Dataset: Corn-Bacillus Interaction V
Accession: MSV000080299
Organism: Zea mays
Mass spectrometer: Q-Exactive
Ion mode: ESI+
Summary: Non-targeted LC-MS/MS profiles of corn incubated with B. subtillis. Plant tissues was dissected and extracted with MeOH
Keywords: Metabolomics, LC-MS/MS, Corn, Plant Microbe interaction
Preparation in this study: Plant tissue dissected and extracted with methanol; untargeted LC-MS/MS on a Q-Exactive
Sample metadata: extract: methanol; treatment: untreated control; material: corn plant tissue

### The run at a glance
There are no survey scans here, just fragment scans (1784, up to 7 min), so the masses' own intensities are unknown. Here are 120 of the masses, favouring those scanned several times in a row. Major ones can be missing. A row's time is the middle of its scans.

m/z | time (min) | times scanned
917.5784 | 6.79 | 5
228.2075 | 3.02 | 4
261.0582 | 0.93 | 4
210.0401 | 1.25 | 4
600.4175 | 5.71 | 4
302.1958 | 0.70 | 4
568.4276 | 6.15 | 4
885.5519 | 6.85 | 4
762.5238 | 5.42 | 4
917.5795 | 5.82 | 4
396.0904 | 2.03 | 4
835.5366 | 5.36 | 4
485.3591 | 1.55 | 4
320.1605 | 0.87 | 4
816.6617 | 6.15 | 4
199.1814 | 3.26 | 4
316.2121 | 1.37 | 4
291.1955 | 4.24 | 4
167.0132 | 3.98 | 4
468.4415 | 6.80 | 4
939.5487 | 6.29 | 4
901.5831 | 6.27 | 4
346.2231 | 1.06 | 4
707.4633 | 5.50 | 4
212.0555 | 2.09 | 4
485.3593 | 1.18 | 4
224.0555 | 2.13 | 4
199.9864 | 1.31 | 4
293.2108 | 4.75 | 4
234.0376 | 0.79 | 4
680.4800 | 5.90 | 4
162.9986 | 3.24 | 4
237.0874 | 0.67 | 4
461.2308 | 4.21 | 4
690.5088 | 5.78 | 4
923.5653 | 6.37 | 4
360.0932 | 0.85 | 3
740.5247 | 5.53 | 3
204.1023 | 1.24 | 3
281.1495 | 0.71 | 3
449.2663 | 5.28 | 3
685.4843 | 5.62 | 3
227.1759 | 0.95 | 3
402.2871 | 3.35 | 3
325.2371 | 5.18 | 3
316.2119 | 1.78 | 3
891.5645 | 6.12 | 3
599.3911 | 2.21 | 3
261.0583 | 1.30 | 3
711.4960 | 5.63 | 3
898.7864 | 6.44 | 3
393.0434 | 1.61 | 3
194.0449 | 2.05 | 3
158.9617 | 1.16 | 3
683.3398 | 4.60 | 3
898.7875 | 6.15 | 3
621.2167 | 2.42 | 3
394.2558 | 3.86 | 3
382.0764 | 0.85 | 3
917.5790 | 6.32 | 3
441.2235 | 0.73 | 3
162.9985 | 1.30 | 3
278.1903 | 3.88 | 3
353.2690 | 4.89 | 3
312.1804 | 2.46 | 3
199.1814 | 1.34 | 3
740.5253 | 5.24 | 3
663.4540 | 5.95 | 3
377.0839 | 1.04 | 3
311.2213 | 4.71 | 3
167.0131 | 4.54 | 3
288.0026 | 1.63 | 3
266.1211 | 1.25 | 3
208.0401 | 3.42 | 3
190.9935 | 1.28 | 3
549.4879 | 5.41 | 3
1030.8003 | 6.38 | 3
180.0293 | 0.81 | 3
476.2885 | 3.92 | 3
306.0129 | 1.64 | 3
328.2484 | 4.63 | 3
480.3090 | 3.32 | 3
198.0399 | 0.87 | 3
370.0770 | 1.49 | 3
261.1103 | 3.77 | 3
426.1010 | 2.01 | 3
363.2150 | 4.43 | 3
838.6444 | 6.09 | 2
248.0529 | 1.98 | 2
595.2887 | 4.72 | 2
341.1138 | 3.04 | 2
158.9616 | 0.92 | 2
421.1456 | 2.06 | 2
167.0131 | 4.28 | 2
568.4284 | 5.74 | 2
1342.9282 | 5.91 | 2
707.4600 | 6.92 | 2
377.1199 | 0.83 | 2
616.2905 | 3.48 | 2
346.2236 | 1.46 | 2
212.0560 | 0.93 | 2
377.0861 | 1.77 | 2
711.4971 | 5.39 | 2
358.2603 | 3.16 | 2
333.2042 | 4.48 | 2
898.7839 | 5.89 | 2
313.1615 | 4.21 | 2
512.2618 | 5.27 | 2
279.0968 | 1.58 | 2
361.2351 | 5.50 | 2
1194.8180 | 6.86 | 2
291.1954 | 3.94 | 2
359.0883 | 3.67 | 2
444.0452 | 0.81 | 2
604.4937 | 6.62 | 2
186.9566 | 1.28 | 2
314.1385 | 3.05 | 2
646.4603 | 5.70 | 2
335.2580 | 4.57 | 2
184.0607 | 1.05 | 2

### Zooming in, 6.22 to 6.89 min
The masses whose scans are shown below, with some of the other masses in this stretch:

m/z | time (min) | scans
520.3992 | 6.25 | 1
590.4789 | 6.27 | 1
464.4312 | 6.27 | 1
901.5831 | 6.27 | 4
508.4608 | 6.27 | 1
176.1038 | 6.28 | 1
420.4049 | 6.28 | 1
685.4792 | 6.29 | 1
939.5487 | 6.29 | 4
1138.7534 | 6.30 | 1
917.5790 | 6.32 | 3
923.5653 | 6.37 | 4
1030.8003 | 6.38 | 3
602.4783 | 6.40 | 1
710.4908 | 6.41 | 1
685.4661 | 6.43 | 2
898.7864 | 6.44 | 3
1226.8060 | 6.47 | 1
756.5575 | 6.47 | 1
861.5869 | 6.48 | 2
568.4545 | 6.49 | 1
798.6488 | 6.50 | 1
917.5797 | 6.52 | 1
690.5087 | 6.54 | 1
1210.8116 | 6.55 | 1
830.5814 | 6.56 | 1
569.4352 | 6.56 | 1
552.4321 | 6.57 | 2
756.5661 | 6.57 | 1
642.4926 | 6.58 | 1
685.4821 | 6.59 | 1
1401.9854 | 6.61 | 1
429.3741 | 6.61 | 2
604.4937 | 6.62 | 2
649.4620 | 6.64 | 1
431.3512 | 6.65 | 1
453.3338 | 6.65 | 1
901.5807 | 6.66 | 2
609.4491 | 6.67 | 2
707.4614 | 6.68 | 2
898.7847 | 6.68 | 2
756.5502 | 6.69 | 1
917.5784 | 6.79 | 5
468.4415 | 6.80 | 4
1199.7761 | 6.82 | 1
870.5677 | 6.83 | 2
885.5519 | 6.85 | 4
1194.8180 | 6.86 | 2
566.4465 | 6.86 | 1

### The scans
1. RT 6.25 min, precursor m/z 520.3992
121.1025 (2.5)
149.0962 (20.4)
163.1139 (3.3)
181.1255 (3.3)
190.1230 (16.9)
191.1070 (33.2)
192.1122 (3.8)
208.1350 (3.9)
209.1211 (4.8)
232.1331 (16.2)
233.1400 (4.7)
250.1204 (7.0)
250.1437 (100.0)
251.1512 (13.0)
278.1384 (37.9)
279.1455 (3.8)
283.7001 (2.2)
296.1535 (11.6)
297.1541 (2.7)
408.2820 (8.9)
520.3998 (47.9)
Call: Ranked ion formulas (unconfirmed): C31H54NO5+, score 0.70. Assuming C31H54NO5+: peaks explained: 278.1384 C15H20NO4+, 250.1437 C14H20NO3+, 232.1331 C14H18NO2+, 191.1070 C12H15O2+, 190.1230 C12H16NO+, 149.0962 C10H13O+.

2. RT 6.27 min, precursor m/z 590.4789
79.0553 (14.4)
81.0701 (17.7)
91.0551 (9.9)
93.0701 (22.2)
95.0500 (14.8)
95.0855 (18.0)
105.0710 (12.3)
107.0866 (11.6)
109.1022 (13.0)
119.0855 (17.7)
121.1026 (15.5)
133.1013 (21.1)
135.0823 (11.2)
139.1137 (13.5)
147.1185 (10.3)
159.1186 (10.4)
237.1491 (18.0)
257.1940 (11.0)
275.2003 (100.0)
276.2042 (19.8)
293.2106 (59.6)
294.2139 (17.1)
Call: Likely formula C36H60O5 ([M+NH4]+, ion C36H64NO5+). This scan alone may not settle the call.
Annotated peaks:
- 293.2106 = C18H29O3+
- 275.2003 = C18H27O2+
- 237.1491 = C14H21O3+
- 133.1013 = C10H13+
- 119.0855 = C9H11+
- 109.1022 = C8H13+
- 107.0866 = C8H11+
- 95.0855 = C7H11+
- 95.0500 = C6H7O+
- 93.0701 = C7H9+
- 91.0551 = C7H7+
- 81.0701 = C6H9+
- 79.0553 = C6H7+

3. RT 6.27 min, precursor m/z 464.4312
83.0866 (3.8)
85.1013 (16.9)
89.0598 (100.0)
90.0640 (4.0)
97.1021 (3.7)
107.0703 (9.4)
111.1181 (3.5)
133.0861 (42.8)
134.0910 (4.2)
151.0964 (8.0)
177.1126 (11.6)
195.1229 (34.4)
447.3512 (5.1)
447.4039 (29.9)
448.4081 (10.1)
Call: Tentatively 2-[2-[2-(2-octadecoxyethoxy)ethoxy]ethoxy]ethanol, CCCCCCCCCCCCCCCCCCOCCOCCOCCOCCO or a related isomer (C26H54O5, [M+NH4]+). Class: Organooxygen compounds.
Annotated peaks:
- 447.4039 = C26H55O5+ (loss of NH3)
- 195.1229 = C8H19O5+
- 151.0964 = C6H15O4+
- 107.0703 = C4H11O3+
- 85.1013 = C6H13+

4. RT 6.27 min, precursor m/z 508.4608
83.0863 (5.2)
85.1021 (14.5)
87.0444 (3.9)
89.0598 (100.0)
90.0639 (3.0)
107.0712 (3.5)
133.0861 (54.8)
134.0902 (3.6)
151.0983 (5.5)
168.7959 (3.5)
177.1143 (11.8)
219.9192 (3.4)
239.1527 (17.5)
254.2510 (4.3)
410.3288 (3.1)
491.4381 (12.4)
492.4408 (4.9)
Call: Tentatively 2-[2-[2-[2-(2-octadecoxyethoxy)ethoxy]ethoxy]ethoxy]ethanol, CCCCCCCCCCCCCCCCCCOCCOCCOCCOCCOCCO or a related isomer (C28H58O6, [M+NH4]+).
Annotated peaks:
- 85.1021 = C6H13+
- 83.0863 = C6H11+

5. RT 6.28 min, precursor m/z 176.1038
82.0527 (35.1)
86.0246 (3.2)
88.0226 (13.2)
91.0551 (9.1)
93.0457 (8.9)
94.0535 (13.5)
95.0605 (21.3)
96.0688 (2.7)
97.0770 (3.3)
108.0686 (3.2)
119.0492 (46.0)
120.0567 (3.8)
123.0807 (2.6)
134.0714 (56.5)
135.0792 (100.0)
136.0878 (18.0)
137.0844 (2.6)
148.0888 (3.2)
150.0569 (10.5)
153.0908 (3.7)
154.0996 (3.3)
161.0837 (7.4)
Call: No annotation.

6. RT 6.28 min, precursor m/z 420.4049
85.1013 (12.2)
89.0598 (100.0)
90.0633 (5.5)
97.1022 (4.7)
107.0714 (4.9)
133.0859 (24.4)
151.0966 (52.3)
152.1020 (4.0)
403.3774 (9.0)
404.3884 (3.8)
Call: Likely formula C24H50O4 ([M+NH4]+, ion C24H54NO4+). Class: Organooxygen compounds.
Annotated peaks:
- 403.3774 = C24H51O4+ (loss of NH3)
- 151.0966 = C6H15O4+
- 97.1022 = C7H13+
- 85.1013 = C6H13+
Ranked candidates for C24H50O4 [M+NH4]+:
- 2-[2-(2-octadecoxyethoxy)ethoxy]ethanol, CCCCCCCCCCCCCCCCCCOCCOCCOCCO (46%)
- CC(C)CCCCCCCCCCCCCCCOCCOCCOCCO (in silico) (6%)
- not listed (48%)

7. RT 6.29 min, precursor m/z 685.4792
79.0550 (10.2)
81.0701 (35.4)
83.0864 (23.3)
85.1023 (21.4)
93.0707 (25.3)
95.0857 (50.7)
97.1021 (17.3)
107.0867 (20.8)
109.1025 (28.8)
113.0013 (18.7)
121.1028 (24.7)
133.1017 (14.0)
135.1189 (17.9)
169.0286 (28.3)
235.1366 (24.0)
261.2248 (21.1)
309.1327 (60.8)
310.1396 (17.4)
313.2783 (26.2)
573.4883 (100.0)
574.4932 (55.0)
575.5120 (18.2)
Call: [M+H]+ of C38H69O8P; probably CCC=CCC=CCC=CCCCCCCCC(=O)OC(COC(=O)CCCCCCCCCCCCCCC)COP(=O)(O)OC or a near isomer.
Annotated peaks:
- 574.4932 = C37H66O4+•
- 573.4883 = C37H65O4+ (loss of CH5O4P)
- 133.1017 = C10H13+
- 97.1021 = C7H13+
- 95.0857 = C7H11+
- 93.0707 = C7H9+
- 83.0864 = C6H11+
- 81.0701 = C6H9+
- 79.0550 = C6H7+
Ranked candidates for C38H69O8P [M+H]+:
- CCC=CCC=CCC=CCCCCCCCC(=O)OC(COC(=O)CCCCCCCCCCCCCCC)COP(=O)(O)OC (50%)
- CCC=CCC=CCC=CCCCCCCCC(=O)OCC(COP(=O)(O)OC)OC(=O)CCCCCCCCCCCCCCC (in silico) (3%)
- not listed (47%)

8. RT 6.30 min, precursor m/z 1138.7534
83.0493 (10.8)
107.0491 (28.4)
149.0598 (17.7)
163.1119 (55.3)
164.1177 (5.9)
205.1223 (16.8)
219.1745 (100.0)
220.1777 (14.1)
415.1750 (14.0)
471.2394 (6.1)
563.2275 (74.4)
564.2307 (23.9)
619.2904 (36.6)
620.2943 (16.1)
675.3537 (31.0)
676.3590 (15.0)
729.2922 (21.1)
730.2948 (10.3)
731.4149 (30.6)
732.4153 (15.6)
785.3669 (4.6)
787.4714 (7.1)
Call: Tentative composition C69H104NO12+.
Annotated peaks:
- 732.4153 = C43H58NO9+
- 731.4149 = C44H59O9+
- 729.2922 = C41H45O12+
- 675.3537 = C40H51O9+
- 471.2394 = C27H35O7+
- 415.1750 = C23H27O7+
- 219.1745 = C15H23O+
- 205.1223 = C13H17O2+
- 163.1119 = C11H15O+
- 149.0598 = C9H9O2+
- 107.0491 = C7H7O+
- 83.0493 = C5H7O+
Ranked candidates for C69H100O12 [M+NH4]+:
- CC(C)(C)c1cc(CCC(=O)OC(OC(=O)CCc2cc(C(C)(C)C)c(O)c(C(C)(C)C)c2)(OC(=O)CCc2cc(C(C)(C)C)c(O)c(C(C)(C)C)c2)OC(=O)CCc2cc(C(C)(C)C)c(O)c(C(C)(C)C)c2)cc(C(C)(C)C)c1O (11%)
- CC(C)(C)c1cc(CCC(=O)OCC(COC(=O)CCc2cc(C(C)(C)C)c(O)c(C(C)(C)C)c2)(COC(=O)CCc2cc(C(C)(C)C)c(O)c(C(C)(C)C)c2)COC(=O)CCc2cc(C(C)(C)C)c(O)c(C(C)(C)C)c2)ccc1O (9%)
- not listed (80%)

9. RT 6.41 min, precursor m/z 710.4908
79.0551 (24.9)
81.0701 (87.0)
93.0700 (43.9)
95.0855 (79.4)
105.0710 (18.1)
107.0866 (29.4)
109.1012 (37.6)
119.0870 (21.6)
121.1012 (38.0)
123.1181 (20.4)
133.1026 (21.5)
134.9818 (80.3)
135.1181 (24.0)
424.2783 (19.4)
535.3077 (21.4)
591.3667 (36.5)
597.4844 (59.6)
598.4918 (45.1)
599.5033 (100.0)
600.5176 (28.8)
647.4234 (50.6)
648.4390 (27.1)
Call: Fragments with one fitting formula: 121.1012 C9H13+, 109.1012 C8H13+, 95.0855 C7H11+, 93.0700 C7H9+, 81.0701 C6H9+, 79.0551 C6H7+.

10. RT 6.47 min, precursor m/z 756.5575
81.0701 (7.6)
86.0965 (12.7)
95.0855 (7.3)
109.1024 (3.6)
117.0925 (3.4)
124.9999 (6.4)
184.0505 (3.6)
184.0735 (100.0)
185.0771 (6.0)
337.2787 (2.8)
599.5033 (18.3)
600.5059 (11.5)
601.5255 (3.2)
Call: Level 3: PC 34:3 | C42H78NO8P | [M+H]+.
Annotated peaks:
- 599.5033 = C39H67O4+
- 184.0735 = C5H15NO4P+
- 124.9999 = C2H6O4P+
- 95.0855 = C7H11+
- 86.0965 = C5H12N+
- 81.0701 = C6H9+

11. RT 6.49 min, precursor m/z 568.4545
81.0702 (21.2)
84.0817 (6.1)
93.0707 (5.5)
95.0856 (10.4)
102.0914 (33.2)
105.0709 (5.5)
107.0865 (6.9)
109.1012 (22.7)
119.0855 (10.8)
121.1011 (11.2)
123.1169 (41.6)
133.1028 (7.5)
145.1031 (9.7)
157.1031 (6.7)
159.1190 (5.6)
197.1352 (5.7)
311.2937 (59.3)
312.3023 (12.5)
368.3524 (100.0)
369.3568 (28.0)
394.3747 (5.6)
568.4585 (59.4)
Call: Likely formula C33H61NO6 ([M+H]+, ion C33H62NO6+). Class: Fatty Acyls. This scan alone may not settle the call.
Annotated peaks:
- 568.4585 = precursor
- 368.3524 = C23H46NO2+
- 311.2937 = C20H39O2+
- 123.1169 = C9H15+
- 121.1011 = C9H13+
- 119.0855 = C9H11+
- 109.1012 = C8H13+
- 107.0865 = C8H11+
- 105.0709 = C8H9+
- 102.0914 = C5H12NO+
- 95.0856 = C7H11+
- 93.0707 = C7H9+
- 84.0817 = C5H10N+
- 81.0702 = C6H9+
Ranked candidates for C33H61NO6 [M+H]+:
- CCCCCCCCCCCCCCCCCC(=O)OCCN1C(C)(C)CC(OC(=O)CCC(=O)O)CC1(C)C (in silico) (18%)
- not listed (82%)

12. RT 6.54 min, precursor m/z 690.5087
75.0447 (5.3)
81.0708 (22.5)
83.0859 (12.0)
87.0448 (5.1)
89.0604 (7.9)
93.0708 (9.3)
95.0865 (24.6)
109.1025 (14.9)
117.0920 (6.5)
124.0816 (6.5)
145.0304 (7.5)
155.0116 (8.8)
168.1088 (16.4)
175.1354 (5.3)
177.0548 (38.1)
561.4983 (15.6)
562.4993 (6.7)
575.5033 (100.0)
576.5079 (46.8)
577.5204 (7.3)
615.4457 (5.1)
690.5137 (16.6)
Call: Ion formula C37H73NO8P+; adduct and structure open. Class: Glycerophospholipids.
Annotated peaks:
- 690.5137 = precursor
- 561.4983 = C33H70O4P+ (loss of C4H3NO4)
- 177.0548 = C10H9O3+
- 117.0920 = C6H13O2+
- 95.0865 = C7H11+
- 93.0708 = C7H9+
- 87.0448 = C4H7O2+
- 83.0859 = C6H11+
- 81.0708 = C6H9+
- 75.0447 = C3H7O2+

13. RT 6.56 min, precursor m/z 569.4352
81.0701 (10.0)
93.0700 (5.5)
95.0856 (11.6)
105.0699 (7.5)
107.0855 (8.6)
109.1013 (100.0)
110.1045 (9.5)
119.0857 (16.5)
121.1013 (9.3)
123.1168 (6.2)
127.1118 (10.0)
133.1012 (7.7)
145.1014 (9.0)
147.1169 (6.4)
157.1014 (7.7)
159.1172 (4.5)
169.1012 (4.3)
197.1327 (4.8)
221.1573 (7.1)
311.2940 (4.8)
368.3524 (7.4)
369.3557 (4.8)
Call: Likely formula C40H56O2 ([M+H]+, ion C40H57O2+).
Annotated peaks:
- 311.2940 = C20H39O2+
- 197.1327 = C15H17+
- 169.1012 = C13H13+
- 159.1172 = C12H15+
- 157.1014 = C12H13+
- 147.1169 = C11H15+
- 145.1014 = C11H13+
- 133.1012 = C10H13+
- 127.1118 = C8H15O+
- 123.1168 = C9H15+
- 121.1013 = C9H13+
- 119.0857 = C9H11+
- 109.1013 = C8H13+
- 107.0855 = C8H11+
- 105.0699 = C8H9+
- 95.0856 = C7H11+
- 93.0700 = C7H9+
- 81.0701 = C6H9+

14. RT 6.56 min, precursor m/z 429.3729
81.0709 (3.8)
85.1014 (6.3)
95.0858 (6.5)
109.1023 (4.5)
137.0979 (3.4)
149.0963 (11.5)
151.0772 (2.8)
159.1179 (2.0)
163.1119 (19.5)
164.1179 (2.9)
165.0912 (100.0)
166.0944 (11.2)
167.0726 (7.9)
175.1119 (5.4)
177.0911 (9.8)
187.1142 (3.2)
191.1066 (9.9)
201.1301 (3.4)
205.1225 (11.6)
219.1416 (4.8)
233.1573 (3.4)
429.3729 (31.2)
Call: Ion formula C29H49O2+; adduct and structure open. Class: Prenol lipids.
Annotated peaks:
- 429.3729 = precursor
- 205.1225 = C13H17O2+
- 191.1066 = C12H15O2+
- 177.0911 = C11H13O2+
- 175.1119 = C12H15O+
- 165.0912 = C10H13O2+
- 163.1119 = C11H15O+
- 149.0963 = C10H13O+
- 95.0858 = C7H11+
- 85.1014 = C6H13+
Ranked candidates for C29H48O2 [M+H]+:
- Cc1c(C)c2c(c(C)c1O)CCC(C)(C=CCC(C)CCCC(C)CCCC(C)C)O2 (26%)
- not listed (74%)

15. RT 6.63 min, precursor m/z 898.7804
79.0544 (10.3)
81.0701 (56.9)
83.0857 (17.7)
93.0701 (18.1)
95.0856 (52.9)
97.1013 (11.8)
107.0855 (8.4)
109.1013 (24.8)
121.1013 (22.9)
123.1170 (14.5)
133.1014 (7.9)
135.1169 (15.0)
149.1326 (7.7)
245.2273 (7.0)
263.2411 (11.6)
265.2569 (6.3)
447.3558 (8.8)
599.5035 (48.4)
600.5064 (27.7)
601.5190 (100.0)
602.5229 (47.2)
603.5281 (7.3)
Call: Likely formula C57H100O6 ([M+NH4]+, ion C57H104NO6+).
Annotated peaks:
- 601.5190 = C39H69O4+
- 599.5035 = C39H67O4+
- 245.2273 = C18H29+
- 149.1326 = C11H17+
- 135.1169 = C10H15+
- 133.1014 = C10H13+
- 123.1170 = C9H15+
- 121.1013 = C9H13+
- 109.1013 = C8H13+
- 107.0855 = C8H11+
- 97.1013 = C7H13+
- 95.0856 = C7H11+
- 93.0701 = C7H9+
- 83.0857 = C6H11+
- 81.0701 = C6H9+
- 79.0544 = C6H7+

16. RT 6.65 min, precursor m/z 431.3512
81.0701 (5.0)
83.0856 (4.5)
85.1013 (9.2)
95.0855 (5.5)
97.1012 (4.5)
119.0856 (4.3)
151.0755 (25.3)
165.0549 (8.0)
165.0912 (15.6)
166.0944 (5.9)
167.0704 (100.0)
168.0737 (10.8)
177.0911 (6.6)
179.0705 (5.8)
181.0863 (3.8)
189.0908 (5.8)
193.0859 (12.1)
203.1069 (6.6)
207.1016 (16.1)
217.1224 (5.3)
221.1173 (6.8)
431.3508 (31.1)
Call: Ion formula C28H47O3+; adduct and structure open.
Annotated peaks:
- 431.3508 = precursor
- 221.1173 = C13H17O3+
- 217.1224 = C14H17O2+
- 207.1016 = C12H15O3+
- 203.1069 = C13H15O2+
- 193.0859 = C11H13O3+
- 189.0908 = C12H13O2+
- 179.0705 = C10H11O3+
- 177.0911 = C11H13O2+
- 167.0704 = C9H11O3+
- 165.0912 = C10H13O2+
- 165.0549 = C9H9O3+
- 151.0755 = C9H11O2+
- 119.0856 = C9H11+
- 97.1012 = C7H13+
- 95.0855 = C7H11+
- 85.1013 = C6H13+
- 83.0856 = C6H11+
- 81.0701 = C6H9+

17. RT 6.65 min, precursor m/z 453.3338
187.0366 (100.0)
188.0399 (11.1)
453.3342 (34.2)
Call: Ion formula C28H46NaO3+; adduct and structure open. This ion alone may not settle the call.
Annotated peaks:
- 453.3342 = precursor
- 187.0366 = C9H8NaO3+

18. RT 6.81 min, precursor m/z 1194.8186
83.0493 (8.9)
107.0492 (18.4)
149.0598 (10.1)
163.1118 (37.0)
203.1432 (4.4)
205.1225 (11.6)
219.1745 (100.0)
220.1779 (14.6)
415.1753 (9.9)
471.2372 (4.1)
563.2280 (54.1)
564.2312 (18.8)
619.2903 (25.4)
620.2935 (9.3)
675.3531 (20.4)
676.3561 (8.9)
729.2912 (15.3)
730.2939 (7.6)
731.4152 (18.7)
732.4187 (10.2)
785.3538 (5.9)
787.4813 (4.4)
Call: Likely Antioxidant 1010, CC(C)(C)c1cc(CCC(=O)OCC(COC(=O)CCc2cc(C(C)(C)C)c(O)c(C(C)(C)C)c2)(COC(=O)CCc2cc(C(C)(C)C)c(O)c(C(C)(C)C)c2)COC(=O)CCc2cc(C(C)(C)C)c(O)c(C(C)(C)C)c2)cc(C(C)(C)C)c1O (C73H108O12, [M+NH4]+).
Annotated peaks:
- 785.3538 = C45H53O12+
- 731.4152 = C44H59O9+
- 729.2912 = C41H45O12+
- 675.3531 = C40H51O9+
- 471.2372 = C27H35O7+
- 415.1753 = C23H27O7+
- 219.1745 = C15H23O+ (*Cc1cc(C(C)(C)C)c(O)c(C(C)(C)C)c1)
- 205.1225 = C13H17O2+
- 203.1432 = C14H19O+
- 163.1118 = C11H15O+
- 149.0598 = C9H9O2+
- 107.0492 = C7H7O+ hydroxybenzyl
- 83.0493 = C5H7O+
Ranked candidates for C73H108O12 [M+NH4]+:
- Antioxidant 1010, CC(C)(C)c1cc(CCC(=O)OCC(COC(=O)CCc2cc(C(C)(C)C)c(O)c(C(C)(C)C)c2)(COC(=O)CCc2cc(C(C)(C)C)c(O)c(C(C)(C)C)c2)COC(=O)CCc2cc(C(C)(C)C)c(O)c(C(C)(C)C)c2)cc(C(C)(C)C)c1O (84%)
- not listed (16%)

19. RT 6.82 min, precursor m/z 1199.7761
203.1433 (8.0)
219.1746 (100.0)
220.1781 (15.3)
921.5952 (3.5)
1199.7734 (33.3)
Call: Elutes with scan 18, and the two masses fit one molecule, C73H108O12, as [M+NH4]+ there and [M+Na]+ here. Best structure, with high confidence: Antioxidant 1010, CC(C)(C)c1cc(CCC(=O)OCC(COC(=O)CCc2cc(C(C)(C)C)c(O)c(C(C)(C)C)c2)(COC(=O)CCc2cc(C(C)(C)C)c(O)c(C(C)(C)C)c2)COC(=O)CCc2cc(C(C)(C)C)c(O)c(C(C)(C)C)c2)cc(C(C)(C)C)c1O (C73H108O12, [M+Na]+).
Annotated peaks:
- 1199.7734 = precursor
- 219.1746 = C15H23O+ (*Cc1cc(C(C)(C)C)c(O)c(C(C)(C)C)c1)
- 203.1433 = C14H19O+
Ranked candidates for C73H108O12 [M+Na]+:
- Antioxidant 1010, CC(C)(C)c1cc(CCC(=O)OCC(COC(=O)CCc2cc(C(C)(C)C)c(O)c(C(C)(C)C)c2)(COC(=O)CCc2cc(C(C)(C)C)c(O)c(C(C)(C)C)c2)COC(=O)CCc2cc(C(C)(C)C)c(O)c(C(C)(C)C)c2)cc(C(C)(C)C)c1O (96%)
- not listed (4%)

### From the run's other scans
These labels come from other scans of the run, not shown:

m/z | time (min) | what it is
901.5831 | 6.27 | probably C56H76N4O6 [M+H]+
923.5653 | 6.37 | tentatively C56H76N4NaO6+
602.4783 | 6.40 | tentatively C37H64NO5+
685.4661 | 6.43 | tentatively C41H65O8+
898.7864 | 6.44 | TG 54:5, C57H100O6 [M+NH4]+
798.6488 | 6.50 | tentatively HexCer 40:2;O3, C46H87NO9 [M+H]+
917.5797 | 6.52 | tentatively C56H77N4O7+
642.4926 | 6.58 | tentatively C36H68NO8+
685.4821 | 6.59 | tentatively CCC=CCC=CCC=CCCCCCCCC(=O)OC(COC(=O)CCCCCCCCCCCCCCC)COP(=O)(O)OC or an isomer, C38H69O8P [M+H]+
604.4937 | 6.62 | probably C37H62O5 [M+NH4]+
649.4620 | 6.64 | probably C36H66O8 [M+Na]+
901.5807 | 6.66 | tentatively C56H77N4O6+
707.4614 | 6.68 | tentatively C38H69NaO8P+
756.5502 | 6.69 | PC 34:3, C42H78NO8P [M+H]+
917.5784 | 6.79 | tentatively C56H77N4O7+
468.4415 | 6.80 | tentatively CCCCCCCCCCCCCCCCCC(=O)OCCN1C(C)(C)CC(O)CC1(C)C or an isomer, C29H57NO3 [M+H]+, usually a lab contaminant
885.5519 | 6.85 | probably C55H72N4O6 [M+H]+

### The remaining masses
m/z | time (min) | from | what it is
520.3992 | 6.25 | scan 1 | not assigned
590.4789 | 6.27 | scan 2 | probably C36H60O5 [M+NH4]+
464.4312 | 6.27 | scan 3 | tentatively 2-[2-[2-(2-octadecoxyethoxy)ethoxy]ethoxy]ethanol or an isomer, C26H54O5 [M+NH4]+, usually a lab contaminant
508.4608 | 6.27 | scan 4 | tentatively 2-[2-[2-[2-(2-octadecoxyethoxy)ethoxy]ethoxy]ethoxy]ethanol or an isomer, C28H58O6 [M+NH4]+, usually a lab contaminant
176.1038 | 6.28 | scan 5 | not assigned
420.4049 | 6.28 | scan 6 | probably C24H50O4 [M+NH4]+
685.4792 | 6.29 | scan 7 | likely CCC=CCC=CCC=CCCCCCCCC(=O)OC(COC(=O)CCCCCCCCCCCCCCC)COP(=O)(O)OC or an isomer, C38H69O8P [M+H]+
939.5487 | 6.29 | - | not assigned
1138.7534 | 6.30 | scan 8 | tentatively C69H104NO12+
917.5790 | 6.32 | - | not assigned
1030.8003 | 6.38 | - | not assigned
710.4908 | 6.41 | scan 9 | not assigned
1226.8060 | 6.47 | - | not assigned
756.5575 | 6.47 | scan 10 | PC 34:3, C42H78NO8P [M+H]+
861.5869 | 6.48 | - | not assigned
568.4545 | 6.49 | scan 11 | probably C33H61NO6 [M+H]+
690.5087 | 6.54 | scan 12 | C37H73NO8P+
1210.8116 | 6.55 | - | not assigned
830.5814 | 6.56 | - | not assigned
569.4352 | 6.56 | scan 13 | probably C40H56O2 [M+H]+
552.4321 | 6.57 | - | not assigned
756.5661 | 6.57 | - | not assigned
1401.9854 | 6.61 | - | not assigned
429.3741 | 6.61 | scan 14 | C29H49O2+
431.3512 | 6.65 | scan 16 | C28H47O3+
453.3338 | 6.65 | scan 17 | probably C28H46NaO3+
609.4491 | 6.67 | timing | probably [M+Na]+ of the molecule that gives 604.4937 (C37H62O5)
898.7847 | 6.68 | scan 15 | probably C57H100O6 [M+NH4]+
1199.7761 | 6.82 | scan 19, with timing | probably [M+Na]+ of the molecule that gives 1194.8180 (likely Antioxidant 1010), usually a lab contaminant
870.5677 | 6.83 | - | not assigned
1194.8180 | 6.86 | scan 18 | likely Antioxidant 1010, C73H108O12 [M+NH4]+, usually a lab contaminant
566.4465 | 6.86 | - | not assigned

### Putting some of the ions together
- At 6.62 min, 2 masses probably come from one molecule, C37H62O5: 604.4937 [M+NH4]+ and 609.4491 [M+Na]+.
- At 6.86 min, 2 masses probably come from one molecule, likely Antioxidant 1010 (C73H108O12), usually a lab contaminant: 1194.8180 [M+NH4]+ and 1199.7761 [M+Na]+.